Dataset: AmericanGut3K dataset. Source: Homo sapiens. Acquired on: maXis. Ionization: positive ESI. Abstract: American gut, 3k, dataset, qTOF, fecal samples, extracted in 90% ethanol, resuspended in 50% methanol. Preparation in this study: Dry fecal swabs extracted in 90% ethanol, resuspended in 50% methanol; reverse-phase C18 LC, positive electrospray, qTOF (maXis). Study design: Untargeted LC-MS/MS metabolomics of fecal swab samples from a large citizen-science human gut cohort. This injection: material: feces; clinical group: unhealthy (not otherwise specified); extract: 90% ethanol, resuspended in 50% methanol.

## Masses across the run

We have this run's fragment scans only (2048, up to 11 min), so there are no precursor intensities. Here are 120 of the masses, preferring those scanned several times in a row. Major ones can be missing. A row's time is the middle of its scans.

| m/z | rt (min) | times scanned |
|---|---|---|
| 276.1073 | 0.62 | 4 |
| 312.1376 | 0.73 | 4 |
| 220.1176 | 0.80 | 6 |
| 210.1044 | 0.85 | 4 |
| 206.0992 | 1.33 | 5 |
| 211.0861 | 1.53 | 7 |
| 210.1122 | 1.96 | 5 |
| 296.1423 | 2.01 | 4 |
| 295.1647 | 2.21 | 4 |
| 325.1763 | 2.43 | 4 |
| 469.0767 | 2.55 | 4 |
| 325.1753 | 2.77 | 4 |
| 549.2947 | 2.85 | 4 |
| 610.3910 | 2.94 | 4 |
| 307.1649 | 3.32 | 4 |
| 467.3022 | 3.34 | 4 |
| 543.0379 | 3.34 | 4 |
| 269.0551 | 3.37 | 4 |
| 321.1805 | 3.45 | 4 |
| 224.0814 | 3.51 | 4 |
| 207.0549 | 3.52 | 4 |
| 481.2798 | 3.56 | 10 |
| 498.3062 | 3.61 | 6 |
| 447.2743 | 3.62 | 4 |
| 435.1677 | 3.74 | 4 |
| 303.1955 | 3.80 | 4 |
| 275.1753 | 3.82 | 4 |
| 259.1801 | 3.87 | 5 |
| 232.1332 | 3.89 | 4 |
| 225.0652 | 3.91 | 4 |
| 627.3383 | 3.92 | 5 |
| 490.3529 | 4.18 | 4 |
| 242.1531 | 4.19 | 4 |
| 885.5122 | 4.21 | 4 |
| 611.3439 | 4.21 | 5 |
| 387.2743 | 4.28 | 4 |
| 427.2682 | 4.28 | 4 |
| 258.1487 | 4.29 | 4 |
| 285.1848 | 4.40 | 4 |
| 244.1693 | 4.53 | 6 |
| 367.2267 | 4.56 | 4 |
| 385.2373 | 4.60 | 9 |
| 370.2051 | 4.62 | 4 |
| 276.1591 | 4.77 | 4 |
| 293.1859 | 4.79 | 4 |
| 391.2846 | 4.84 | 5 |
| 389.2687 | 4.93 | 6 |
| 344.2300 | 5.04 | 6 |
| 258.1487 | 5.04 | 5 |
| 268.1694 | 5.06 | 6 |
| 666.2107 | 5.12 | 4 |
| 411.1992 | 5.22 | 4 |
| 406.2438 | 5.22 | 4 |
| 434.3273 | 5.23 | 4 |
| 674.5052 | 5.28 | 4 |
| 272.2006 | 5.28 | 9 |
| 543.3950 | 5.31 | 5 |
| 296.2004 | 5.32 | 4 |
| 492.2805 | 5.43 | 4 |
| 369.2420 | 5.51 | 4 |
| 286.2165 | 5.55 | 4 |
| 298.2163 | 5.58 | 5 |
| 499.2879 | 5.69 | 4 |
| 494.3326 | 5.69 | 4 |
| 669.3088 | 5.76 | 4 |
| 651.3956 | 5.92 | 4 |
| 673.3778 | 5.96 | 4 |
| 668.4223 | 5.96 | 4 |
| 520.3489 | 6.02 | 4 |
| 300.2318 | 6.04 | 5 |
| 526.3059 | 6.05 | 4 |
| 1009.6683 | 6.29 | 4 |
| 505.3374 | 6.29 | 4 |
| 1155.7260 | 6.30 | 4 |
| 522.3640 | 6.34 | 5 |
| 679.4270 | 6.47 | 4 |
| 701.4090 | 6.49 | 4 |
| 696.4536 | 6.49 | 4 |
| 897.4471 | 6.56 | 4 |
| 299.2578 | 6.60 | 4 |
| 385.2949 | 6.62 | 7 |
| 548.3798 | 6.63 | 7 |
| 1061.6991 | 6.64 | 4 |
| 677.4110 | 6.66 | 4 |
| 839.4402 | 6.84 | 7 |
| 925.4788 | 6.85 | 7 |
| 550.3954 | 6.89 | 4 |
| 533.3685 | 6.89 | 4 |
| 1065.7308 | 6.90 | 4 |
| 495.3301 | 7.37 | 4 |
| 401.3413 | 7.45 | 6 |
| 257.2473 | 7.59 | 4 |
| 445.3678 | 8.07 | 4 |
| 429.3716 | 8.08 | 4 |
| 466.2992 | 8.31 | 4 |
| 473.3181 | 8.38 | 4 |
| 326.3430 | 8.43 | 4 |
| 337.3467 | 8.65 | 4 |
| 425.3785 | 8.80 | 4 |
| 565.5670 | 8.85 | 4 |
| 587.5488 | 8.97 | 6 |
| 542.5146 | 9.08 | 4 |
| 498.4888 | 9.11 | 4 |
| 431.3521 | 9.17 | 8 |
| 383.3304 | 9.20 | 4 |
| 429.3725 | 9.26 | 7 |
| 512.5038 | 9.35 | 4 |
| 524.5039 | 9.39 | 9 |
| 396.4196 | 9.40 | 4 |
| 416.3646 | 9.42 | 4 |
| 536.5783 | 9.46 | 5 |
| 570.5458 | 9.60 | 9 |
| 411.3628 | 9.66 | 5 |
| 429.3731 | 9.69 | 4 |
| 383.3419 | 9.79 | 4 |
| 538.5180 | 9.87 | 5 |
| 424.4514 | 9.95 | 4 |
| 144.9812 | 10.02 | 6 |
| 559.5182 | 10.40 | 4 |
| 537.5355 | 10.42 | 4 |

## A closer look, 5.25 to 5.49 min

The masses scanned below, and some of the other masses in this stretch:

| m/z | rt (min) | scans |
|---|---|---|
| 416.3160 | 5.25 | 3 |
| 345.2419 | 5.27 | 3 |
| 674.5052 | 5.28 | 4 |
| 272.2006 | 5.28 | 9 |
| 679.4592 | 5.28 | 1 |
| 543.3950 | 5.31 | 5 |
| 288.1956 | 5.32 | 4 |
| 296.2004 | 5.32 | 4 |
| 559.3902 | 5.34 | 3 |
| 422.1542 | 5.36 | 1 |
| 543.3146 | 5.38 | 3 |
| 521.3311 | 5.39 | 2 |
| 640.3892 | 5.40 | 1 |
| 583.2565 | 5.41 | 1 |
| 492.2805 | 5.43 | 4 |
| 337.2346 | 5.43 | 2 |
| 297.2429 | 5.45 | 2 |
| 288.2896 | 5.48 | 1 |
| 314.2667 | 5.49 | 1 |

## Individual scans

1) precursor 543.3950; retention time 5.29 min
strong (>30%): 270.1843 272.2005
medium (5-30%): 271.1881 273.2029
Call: Best ion formula, uncertain: C36H51N2O2+. Confidence 0.82.
Assigned peaks: 270.1843 = C18H24NO+; 272.2005 = C18H26NO+

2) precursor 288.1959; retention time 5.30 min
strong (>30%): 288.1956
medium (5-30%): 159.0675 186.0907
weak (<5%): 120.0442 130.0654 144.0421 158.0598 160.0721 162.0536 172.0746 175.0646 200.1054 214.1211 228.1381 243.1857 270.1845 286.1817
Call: Composition C18H26NO2+; not identified further. Confidence 1.00. Likely class: Quinolines and derivatives.
Assigned peaks: 120.0442 = C7H6NO+; 130.0654 = C9H8N+; 158.0598 = C10H8NO+; 159.0675 = C10H9NO+•; 172.0746 = C11H10NO+; 186.0907 = C12H12NO+; 228.1381 = C15H18NO+; 270.1845 = C18H24NO+; 288.1956 = C18H26NO2+ (precursor)

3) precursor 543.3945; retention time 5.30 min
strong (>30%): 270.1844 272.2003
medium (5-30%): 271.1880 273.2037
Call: Best ion formula, uncertain: C36H51N2O2+. Confidence 0.76.
Assigned peaks: 270.1844 = C18H24NO+; 272.2003 = C18H26NO+

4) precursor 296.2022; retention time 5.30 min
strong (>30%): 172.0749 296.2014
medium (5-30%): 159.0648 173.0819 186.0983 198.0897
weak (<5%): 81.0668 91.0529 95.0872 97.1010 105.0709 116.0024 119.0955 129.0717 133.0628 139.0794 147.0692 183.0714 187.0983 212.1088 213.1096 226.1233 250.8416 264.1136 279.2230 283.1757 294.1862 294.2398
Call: Fragments with one fitting formula: 97.1010 C7H13+.

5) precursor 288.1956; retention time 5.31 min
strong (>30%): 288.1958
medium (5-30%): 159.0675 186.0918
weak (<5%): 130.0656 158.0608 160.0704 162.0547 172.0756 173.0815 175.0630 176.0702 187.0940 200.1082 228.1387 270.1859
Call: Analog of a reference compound (CCCCCCCCCc1c(C)c(O)c2ccccc2[n+]1[O-]); mass difference -14.0157, -CH2. So [M+H]+ of C18H25NO2. Likely change: one CH2 fewer (demethylated form or lower homolog). The scaffold is a hypothesis.
Assigned peaks: 130.0656 = C9H8N+; 159.0675 = C10H9NO+•; 162.0547 = C9H8NO2+; 172.0756 = C11H10NO+; 176.0702 = C10H10NO2+; 186.0918 = C12H12NO+; 228.1387 = C15H18NO+; 270.1859 = C18H24NO+; 288.1958 = C18H26NO2+ (precursor)

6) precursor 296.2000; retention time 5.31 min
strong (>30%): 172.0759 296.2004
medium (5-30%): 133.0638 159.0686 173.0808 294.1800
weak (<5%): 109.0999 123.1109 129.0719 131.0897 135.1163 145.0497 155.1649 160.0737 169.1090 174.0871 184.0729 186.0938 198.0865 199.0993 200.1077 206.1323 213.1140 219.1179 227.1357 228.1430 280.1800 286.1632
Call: Best ion formula, uncertain: C20H26NO+. A better scan would help confirm this. Confidence 0.90.
Assigned peaks: 133.0638 = C9H9O+; 135.1163 = C10H15+; 159.0686 = C10H9NO+•; 172.0759 = C11H10NO+; 296.2004 = C20H26NO+ (precursor)

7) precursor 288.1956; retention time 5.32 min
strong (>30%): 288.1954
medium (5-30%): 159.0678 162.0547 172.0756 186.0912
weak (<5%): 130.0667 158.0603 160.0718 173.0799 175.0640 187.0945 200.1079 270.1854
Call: Composition C18H26NO2+; not identified further. Confidence 1.00. Likely class: Quinolines and derivatives.
Assigned peaks: 158.0603 = C10H8NO+; 159.0678 = C10H9NO+•; 162.0547 = C9H8NO2+; 172.0756 = C11H10NO+; 186.0912 = C12H12NO+; 270.1854 = C18H24NO+; 288.1954 = C18H26NO2+ (precursor)

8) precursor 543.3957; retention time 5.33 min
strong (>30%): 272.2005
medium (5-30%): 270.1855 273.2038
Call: Best ion formula, uncertain: C36H51N2O2+. Confidence 0.89.
Assigned peaks: 270.1855 = C18H24NO+; 272.2005 = C18H26NO+

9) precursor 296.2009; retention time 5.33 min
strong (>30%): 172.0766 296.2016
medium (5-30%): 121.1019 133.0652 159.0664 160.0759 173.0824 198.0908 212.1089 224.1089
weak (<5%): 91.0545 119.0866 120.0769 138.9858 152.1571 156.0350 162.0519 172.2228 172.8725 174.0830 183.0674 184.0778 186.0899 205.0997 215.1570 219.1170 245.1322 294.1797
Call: Composition C20H26NO+; not identified further. A better scan would help confirm this.

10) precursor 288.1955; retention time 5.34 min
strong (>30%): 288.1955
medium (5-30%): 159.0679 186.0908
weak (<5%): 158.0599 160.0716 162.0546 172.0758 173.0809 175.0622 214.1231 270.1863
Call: Composition C18H26NO2+; not identified further. Confidence 1.00. Likely class: Quinolines and derivatives.
Assigned peaks: 158.0599 = C10H8NO+; 159.0679 = C10H9NO+•; 162.0546 = C9H8NO2+; 172.0758 = C11H10NO+; 186.0908 = C12H12NO+; 214.1231 = C14H16NO+; 288.1955 = C18H26NO2+ (precursor)

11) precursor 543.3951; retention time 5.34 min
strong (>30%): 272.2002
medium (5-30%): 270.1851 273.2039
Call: Best ion formula, uncertain: C36H51N2O2+. Confidence 0.89.
Assigned peaks: 270.1851 = C18H24NO+; 272.2002 = C18H26NO+

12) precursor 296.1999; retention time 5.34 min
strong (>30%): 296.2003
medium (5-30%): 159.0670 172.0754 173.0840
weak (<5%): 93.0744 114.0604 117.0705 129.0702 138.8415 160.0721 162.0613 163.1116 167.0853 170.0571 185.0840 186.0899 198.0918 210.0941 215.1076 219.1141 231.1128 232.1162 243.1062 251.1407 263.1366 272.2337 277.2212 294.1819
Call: Composition C20H26NO+; not identified further. Confidence 0.91. Likely class: Quinolines and derivatives.
Assigned peaks: 117.0705 = C9H9+; 129.0702 = C10H9+; 159.0670 = C10H9NO+•; 163.1116 = C11H15O+; 167.0853 = C13H11+; 172.0754 = C11H10NO+; 173.0840 = C11H11NO+•; 198.0918 = C13H12NO+; 296.2003 = C20H26NO+ (precursor)

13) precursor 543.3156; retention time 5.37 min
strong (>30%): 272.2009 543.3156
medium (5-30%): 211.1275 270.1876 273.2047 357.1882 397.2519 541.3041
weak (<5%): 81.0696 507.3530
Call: Best ion formula, uncertain: C26H48NaO10+. Another ion of the same compound would help confirm this.

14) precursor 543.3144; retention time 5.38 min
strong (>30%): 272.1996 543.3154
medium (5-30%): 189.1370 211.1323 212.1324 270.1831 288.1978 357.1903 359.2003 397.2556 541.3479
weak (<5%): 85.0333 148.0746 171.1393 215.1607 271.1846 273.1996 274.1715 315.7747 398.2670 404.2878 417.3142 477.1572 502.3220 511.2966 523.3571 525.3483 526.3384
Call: Best ion formula, uncertain: C26H48NaO10+. Another ion of the same compound would help confirm this.

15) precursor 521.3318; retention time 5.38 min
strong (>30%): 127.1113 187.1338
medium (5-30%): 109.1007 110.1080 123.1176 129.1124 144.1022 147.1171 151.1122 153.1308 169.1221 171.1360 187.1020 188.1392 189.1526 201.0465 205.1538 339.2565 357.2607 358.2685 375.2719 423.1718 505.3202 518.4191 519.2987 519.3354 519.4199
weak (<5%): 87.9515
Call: Best ion formula, uncertain: C26H49O10+. Confidence 0.84.
Assigned peaks: 109.1007 = C8H13+; 123.1176 = C9H15+; 127.1113 = C8H15O+; 147.1171 = C11H15+; 151.1122 = C10H15O+; 169.1221 = C10H17O2+; 375.2719 = C20H39O6+

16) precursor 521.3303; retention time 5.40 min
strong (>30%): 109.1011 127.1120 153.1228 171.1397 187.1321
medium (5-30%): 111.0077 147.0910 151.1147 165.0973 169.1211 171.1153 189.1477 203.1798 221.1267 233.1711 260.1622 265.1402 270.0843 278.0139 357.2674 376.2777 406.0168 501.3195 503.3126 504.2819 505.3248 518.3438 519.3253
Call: Best ion formula, uncertain: C26H49O10+. Confidence 0.72.
Assigned peaks: 109.1011 = C8H13+; 111.0077 = C5H3O3+; 127.1120 = C8H15O+; 169.1211 = C10H17O2+; 187.1321 = C10H19O3+; 189.1477 = C10H21O3+; 203.1798 = C15H23+

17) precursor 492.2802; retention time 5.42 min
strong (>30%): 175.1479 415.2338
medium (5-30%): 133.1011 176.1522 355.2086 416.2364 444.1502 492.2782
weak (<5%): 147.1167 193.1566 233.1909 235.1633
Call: C23H42NO10+; most likely C23H38O10 as [M+NH4]+. No structure assigned. A better scan would help confirm this. Confidence 0.87.
Assigned peaks: 133.1011 = C10H13+; 147.1167 = C11H15+; 175.1479 = C13H19+; 415.2338 = C21H35O8+; 492.2782 = C23H42NO10+ (precursor)

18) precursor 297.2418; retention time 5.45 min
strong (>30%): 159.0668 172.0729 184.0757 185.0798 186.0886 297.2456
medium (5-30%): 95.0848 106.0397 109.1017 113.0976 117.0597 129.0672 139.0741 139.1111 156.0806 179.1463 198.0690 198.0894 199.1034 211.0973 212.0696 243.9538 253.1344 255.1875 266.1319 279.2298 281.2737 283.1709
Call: Fragments with one fitting formula: 109.1017 C8H13+, 95.0848 C7H11+.

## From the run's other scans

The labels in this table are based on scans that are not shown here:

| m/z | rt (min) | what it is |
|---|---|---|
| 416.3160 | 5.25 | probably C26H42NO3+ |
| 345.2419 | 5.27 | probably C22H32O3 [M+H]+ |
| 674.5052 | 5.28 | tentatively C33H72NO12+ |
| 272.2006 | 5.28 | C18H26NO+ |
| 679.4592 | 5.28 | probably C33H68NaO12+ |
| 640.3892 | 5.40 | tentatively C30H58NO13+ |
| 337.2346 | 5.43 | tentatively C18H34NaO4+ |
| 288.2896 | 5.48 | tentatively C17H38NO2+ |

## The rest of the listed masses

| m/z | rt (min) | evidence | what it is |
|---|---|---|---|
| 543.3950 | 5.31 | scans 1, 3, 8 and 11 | tentatively C36H51N2O2+ |
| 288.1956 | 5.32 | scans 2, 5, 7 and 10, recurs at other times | probably C18H25NO2 [M+H]+ (perhaps background, or a peak's tail) |
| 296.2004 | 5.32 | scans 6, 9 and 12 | tentatively C20H26NO+ |
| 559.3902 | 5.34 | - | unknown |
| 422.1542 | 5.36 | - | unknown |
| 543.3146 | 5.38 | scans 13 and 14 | tentatively C26H48NaO10+ |
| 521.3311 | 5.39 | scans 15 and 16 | tentatively C26H49O10+ |
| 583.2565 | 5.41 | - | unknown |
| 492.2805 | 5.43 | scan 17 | probably C23H38O10 [M+NH4]+ |
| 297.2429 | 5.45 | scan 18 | unknown |
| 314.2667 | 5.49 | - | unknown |